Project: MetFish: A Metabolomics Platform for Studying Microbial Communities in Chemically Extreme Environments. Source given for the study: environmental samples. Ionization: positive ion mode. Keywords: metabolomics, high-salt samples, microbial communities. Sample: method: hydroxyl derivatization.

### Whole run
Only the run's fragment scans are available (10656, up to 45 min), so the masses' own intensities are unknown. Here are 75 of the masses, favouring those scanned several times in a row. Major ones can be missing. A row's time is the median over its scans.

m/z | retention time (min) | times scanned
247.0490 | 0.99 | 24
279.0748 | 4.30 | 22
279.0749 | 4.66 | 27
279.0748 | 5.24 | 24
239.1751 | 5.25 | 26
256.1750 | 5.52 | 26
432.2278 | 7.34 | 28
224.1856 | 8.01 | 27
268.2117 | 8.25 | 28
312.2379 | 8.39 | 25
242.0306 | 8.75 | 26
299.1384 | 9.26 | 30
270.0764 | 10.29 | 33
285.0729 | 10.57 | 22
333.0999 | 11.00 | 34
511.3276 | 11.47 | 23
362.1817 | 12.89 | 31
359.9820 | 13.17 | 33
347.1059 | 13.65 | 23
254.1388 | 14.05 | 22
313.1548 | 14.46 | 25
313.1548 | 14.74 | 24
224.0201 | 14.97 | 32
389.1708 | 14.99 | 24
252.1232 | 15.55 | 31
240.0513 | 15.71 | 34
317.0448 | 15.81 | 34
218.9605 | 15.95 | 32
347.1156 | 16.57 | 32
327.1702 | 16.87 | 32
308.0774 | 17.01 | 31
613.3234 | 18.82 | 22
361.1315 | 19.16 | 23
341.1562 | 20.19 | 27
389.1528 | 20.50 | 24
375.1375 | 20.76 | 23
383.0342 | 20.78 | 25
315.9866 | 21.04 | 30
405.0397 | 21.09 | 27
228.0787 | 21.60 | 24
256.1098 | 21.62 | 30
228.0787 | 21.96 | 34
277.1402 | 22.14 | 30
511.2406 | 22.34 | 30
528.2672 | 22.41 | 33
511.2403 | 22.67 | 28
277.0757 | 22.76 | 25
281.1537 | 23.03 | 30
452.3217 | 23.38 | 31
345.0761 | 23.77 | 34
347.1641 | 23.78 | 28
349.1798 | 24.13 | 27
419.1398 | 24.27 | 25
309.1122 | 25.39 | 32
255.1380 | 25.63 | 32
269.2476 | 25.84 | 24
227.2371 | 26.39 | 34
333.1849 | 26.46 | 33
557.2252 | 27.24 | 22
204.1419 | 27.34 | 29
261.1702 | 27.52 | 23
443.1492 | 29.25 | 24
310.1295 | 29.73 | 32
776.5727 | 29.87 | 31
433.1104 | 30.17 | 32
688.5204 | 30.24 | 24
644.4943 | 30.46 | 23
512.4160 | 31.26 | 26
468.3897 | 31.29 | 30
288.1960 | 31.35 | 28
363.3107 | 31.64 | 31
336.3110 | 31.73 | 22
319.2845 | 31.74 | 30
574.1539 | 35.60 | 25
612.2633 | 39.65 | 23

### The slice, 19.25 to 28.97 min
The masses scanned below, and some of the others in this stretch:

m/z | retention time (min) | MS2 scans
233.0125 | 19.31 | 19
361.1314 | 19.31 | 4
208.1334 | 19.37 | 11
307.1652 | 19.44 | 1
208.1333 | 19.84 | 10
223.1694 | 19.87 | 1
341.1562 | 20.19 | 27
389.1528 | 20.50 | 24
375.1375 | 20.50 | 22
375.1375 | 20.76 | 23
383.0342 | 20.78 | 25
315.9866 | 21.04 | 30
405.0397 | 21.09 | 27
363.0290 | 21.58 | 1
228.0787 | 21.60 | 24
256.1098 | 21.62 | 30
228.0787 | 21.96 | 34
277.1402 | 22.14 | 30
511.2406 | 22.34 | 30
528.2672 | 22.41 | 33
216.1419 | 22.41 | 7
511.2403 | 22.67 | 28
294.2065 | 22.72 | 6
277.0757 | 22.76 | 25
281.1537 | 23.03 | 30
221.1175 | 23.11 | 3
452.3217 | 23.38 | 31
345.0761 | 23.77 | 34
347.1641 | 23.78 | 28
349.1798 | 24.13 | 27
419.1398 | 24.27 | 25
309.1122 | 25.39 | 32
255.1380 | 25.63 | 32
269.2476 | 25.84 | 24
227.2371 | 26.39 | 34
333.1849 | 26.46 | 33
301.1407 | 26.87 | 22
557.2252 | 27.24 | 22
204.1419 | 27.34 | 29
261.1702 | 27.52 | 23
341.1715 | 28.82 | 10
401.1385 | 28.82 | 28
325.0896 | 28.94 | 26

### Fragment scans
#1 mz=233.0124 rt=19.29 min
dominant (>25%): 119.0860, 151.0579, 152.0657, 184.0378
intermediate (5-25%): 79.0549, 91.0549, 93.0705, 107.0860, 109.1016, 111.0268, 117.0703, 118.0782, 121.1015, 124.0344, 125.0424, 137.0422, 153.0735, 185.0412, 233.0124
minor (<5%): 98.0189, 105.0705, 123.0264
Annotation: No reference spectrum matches. No confident formula. By mass alone: 93.0705 C7H9+, 91.0549 C7H7+, 79.0549 C6H7+. Possible markers: 91.0549 (benzyl or tropylium).

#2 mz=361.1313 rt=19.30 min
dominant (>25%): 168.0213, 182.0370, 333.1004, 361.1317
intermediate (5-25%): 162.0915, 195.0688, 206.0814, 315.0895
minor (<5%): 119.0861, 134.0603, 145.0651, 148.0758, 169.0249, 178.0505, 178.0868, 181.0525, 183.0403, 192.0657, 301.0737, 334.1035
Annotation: Likely formula C19H21ClN2O3 ([M+H]+, ion C19H22ClN2O3+). (p = 0.93).
Assigned peaks:
m/z 134.0603 C8H8NO+
m/z 162.0915 C10H12NO+
m/z 168.0213 C8H7ClNO+
m/z 178.0505 C9H8NO3+
m/z 182.0370 C9H9ClNO+
m/z 192.0657 C10H10NO3+
m/z 195.0688 C10H12ClN2+
m/z 206.0814 C11H12NO3+
m/z 333.1004 C17H18ClN2O3+
m/z 361.1317 C19H22ClN2O3+ (precursor)
Ranked candidates for C19H21ClN2O3 [M+H]+:
16% CCOC(=O)c1ccc(N(C)C(=O)c2ccc(N(C)C)c(Cl)c2)cc1 (in silico)
84% none of these

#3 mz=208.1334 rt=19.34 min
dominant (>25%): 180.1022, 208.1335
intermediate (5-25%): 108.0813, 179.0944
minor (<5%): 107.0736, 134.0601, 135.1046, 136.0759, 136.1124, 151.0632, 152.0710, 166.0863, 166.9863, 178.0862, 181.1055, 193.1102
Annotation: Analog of m-Cumenyl methylcarbamate (CNC(=O)Oc1cccc(C(C)C)c1); mass difference +14.0157, +CH2. Ion C12H18NO2+, neutral C12H17NO2. Suggests one more CH2 (methylated form or homolog). Treat the relationship as a lead only.
Assigned peaks:
m/z 134.0601 C8H8NO+
m/z 136.1124 C9H14N+
m/z 166.0863 C9H12NO2+
m/z 178.0862 C10H12NO2+
m/z 179.0944 C10H13NO2+•
m/z 180.1022 C10H14NO2+
m/z 193.1102 C11H15NO2+•
m/z 208.1335 C12H18NO2+ (precursor)

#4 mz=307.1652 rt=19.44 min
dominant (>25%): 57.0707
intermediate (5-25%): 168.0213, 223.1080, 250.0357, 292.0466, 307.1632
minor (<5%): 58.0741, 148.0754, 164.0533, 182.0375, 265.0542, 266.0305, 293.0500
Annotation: Tentative composition C16H23N2O4+. (p = 0.77).
Assigned peaks:
m/z 57.0707 C4H9+
m/z 223.1080 C11H15N2O3+
m/z 307.1632 C16H23N2O4+ (precursor)

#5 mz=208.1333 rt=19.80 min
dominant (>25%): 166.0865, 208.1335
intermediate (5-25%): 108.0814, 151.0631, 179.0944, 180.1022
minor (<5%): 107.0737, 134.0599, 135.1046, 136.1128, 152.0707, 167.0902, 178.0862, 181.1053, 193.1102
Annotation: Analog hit: m-Cumenyl methylcarbamate | CNC(=O)Oc1cccc(C(C)C)c1 | [M+H]+ | delta +14.0157 | +CH2. So [M+H]+ of C12H17NO2. Probably one more CH2 (methylated form or homolog); the site is not known. The formula is firmer than the structure.
Assigned peaks:
m/z 134.0599 C8H8NO+
m/z 136.1128 C9H14N+
m/z 166.0865 C9H12NO2+
m/z 178.0862 C10H12NO2+
m/z 179.0944 C10H13NO2+•
m/z 180.1022 C10H14NO2+
m/z 208.1335 C12H18NO2+ (precursor)

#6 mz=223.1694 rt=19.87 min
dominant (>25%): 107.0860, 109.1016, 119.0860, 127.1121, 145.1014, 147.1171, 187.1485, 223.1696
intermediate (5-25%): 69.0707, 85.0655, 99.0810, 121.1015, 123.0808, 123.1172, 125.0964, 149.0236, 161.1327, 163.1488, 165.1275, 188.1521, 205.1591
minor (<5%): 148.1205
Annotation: Likely formula C14H22O2 ([M+H]+, ion C14H23O2+). (p = 0.82).
Assigned peaks:
m/z 69.0707 C5H9+
m/z 85.0655 C5H9O+
m/z 99.0810 C6H11O+
m/z 107.0860 C8H11+
m/z 109.1016 C8H13+
m/z 119.0860 C9H11+
m/z 121.1015 C9H13+
m/z 123.0808 C8H11O+
m/z 123.1172 C9H15+
m/z 125.0964 C8H13O+
m/z 127.1121 C8H15O+
m/z 145.1014 C11H13+
m/z 147.1171 C11H15+
m/z 161.1327 C12H17+
m/z 163.1488 C12H19+
m/z 165.1275 C11H17O+
m/z 187.1485 C14H19+
m/z 205.1591 C14H21O+
m/z 223.1696 C14H23O2+ (precursor)

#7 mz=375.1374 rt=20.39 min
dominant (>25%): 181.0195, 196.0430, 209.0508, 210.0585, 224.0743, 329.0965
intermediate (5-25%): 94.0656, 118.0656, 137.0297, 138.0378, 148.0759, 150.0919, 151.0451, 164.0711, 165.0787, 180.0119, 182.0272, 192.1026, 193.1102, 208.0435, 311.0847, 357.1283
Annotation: Likely formula C19H22N2O4S ([M+H]+, ion C19H23N2O4S+). (p = 0.85).
Assigned peaks:
m/z 94.0656 C6H8N+
m/z 118.0656 C8H8N+
m/z 138.0378 C7H8NS+
m/z 148.0759 C9H10NO+
m/z 150.0919 C9H12NO+
m/z 164.0711 C9H10NO2+
m/z 180.0119 C8H6NO2S+
m/z 181.0195 C8H7NO2S+•
m/z 182.0272 C8H8NO2S+
m/z 192.1026 C11H14NO2+
m/z 193.1102 C11H15NO2+•
m/z 196.0430 C9H10NO2S+
m/z 208.0435 C10H10NO2S+
m/z 209.0508 C10H11NO2S+•
m/z 210.0585 C10H12NO2S+
m/z 224.0743 C11H14NO2S+
m/z 329.0965 C17H17N2O3S+
m/z 357.1283 C19H21N2O3S+

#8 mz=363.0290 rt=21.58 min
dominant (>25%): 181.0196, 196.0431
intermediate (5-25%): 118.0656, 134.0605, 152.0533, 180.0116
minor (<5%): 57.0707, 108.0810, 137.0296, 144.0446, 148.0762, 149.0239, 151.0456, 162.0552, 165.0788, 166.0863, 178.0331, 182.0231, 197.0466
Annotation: Likely formula C16H14N2O2S3 ([M+H]+, ion C16H15N2O2S3+). (p = 0.96). Likely class: Benzothiazoles.
Assigned peaks:
m/z 118.0656 C8H8N+
m/z 134.0605 C8H8NO+
m/z 152.0533 C8H10NS+
m/z 180.0116 C8H6NO2S+
m/z 181.0196 C8H7NO2S+•
m/z 196.0431 C9H10NO2S+
Ranked candidates for C16H14N2O2S3 [M+H]+:
9% CN(C)c1cc(C(=O)O)ccc1SSc1nc2ccccc2s1 (in silico)
8% CN(C)c1ccc(C(=O)O)cc1SSc1nc2ccccc2s1 (in silico)
83% none of these

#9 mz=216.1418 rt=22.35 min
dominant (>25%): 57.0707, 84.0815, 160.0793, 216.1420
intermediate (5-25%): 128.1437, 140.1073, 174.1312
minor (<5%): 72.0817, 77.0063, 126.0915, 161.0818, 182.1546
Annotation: Likely formula C11H21NOS ([M+H]+, ion C11H22NOS+). (p = 0.98).
Assigned peaks:
m/z 57.0707 C4H9+
m/z 84.0815 C5H10N+
m/z 128.1437 C8H18N+
m/z 140.1073 C8H14NO+
m/z 160.0793 C7H14NOS+
m/z 174.1312 C9H20NS+
m/z 216.1420 C11H22NOS+ (precursor)

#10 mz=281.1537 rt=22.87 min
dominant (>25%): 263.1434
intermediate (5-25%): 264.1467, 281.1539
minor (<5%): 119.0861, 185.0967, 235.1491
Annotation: Likely formula C19H20O2 ([M+H]+, ion C19H21O2+). (p = 0.98).
Assigned peaks:
m/z 263.1434 C19H19O+
m/z 281.1539 C19H21O2+ (precursor)

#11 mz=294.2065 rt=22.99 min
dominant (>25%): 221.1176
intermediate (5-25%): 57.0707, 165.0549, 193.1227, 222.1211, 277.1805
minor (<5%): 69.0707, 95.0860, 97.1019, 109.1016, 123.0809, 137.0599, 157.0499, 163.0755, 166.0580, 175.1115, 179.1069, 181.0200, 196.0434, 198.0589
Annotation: Likely formula C17H24O3 ([M+NH4]+, ion C17H28NO3+). (p = 0.91).
Assigned peaks:
m/z 57.0707 C4H9+
m/z 137.0599 C8H9O2+
m/z 165.0549 C9H9O3+
m/z 193.1227 C12H17O2+
m/z 221.1176 C13H17O3+
m/z 277.1805 C17H25O3+

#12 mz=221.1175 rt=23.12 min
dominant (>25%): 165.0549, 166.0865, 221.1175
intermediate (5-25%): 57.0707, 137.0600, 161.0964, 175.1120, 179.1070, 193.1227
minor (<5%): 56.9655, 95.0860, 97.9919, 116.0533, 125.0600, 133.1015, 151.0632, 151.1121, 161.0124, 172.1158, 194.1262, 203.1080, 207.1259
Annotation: The ion is C13H17O3+. (p = 0.98).
Assigned peaks:
m/z 57.0707 C4H9+
m/z 95.0860 C7H11+
m/z 125.0600 C7H9O2+
m/z 133.1015 C10H13+
m/z 137.0600 C8H9O2+
m/z 151.1121 C10H15O+
m/z 161.0964 C11H13O+
m/z 165.0549 C9H9O3+
m/z 175.1120 C12H15O+
m/z 179.1070 C11H15O2+
m/z 193.1227 C12H17O2+
m/z 203.1080 C13H15O2+
m/z 221.1175 C13H17O3+ (precursor)

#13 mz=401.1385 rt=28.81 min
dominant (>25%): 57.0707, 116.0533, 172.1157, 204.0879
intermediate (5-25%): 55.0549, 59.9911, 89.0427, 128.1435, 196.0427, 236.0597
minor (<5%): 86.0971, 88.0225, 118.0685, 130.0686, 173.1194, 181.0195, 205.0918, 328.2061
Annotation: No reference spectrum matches. Tentative formulas, best first: C17H25N2O7S+, score 0.19. By mass alone: 128.1435 C8H18N+, 57.0707 C4H9+, 55.0549 C4H7+.

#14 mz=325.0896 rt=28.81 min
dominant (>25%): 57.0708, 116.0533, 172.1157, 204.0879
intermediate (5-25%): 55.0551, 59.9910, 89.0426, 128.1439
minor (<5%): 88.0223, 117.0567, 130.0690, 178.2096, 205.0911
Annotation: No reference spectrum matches. No confident formula. By mass alone: 57.0708 C4H9+, 55.0551 C4H7+.

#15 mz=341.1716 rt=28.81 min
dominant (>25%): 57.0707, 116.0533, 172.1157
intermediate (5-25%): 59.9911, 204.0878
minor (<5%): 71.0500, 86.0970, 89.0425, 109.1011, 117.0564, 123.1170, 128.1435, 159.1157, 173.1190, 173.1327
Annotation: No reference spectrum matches. Tentative formulas, best first: C17H29N2OS2+, score 0.84. The first would be C17H28N2OS2 as [M+H]+. Assuming C17H29N2OS2+: fragments: 204.0878 C9H18NS2+, 172.1157 C9H18NS+, 116.0533 C5H10NS+, 89.0425 C4H9S+, 59.9911 CH2NS+, 57.0707 C4H9+.

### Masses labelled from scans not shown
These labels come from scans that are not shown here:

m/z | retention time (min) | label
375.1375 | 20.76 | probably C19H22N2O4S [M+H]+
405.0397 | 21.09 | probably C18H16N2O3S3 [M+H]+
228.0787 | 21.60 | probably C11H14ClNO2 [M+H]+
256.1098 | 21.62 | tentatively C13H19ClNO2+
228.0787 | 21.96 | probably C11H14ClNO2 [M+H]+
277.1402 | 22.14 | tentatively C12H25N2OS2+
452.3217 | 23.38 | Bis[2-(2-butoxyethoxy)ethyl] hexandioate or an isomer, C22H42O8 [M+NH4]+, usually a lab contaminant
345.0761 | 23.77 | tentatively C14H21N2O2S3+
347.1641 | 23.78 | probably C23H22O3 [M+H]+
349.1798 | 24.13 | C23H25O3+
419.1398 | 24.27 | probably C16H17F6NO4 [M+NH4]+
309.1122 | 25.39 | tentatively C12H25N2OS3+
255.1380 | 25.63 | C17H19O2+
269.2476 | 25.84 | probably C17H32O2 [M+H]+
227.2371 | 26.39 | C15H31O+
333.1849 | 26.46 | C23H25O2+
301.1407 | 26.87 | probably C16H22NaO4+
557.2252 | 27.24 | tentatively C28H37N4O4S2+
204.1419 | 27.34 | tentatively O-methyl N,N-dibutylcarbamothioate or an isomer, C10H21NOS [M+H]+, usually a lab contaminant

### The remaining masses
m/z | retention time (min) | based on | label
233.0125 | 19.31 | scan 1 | unknown
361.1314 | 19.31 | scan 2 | probably C19H21ClN2O3 [M+H]+
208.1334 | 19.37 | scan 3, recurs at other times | C12H18NO2+ (perhaps background, or a peak's tail)
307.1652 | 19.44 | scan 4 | tentatively C16H23N2O4+
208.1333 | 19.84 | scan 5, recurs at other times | probably C12H17NO2 [M+H]+ (perhaps background, or a peak's tail)
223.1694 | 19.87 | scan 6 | probably C14H22O2 [M+H]+
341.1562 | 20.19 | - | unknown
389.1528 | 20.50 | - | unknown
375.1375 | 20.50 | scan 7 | probably C19H22N2O4S [M+H]+
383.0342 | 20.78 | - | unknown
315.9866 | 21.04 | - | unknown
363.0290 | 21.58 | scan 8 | probably C16H14N2O2S3 [M+H]+
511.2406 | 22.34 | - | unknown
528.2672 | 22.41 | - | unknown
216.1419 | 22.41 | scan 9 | probably C11H21NOS [M+H]+
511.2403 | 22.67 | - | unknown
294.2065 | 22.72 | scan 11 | probably C17H24O3 [M+NH4]+
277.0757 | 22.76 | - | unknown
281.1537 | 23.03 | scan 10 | probably C19H20O2 [M+H]+
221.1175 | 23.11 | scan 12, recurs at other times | C13H17O3+ (perhaps background, or a peak's tail)
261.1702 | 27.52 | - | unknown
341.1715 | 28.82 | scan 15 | unknown
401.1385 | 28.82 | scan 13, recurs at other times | unknown (perhaps background, or a peak's tail)
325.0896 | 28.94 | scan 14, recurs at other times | unknown (perhaps background, or a peak's tail)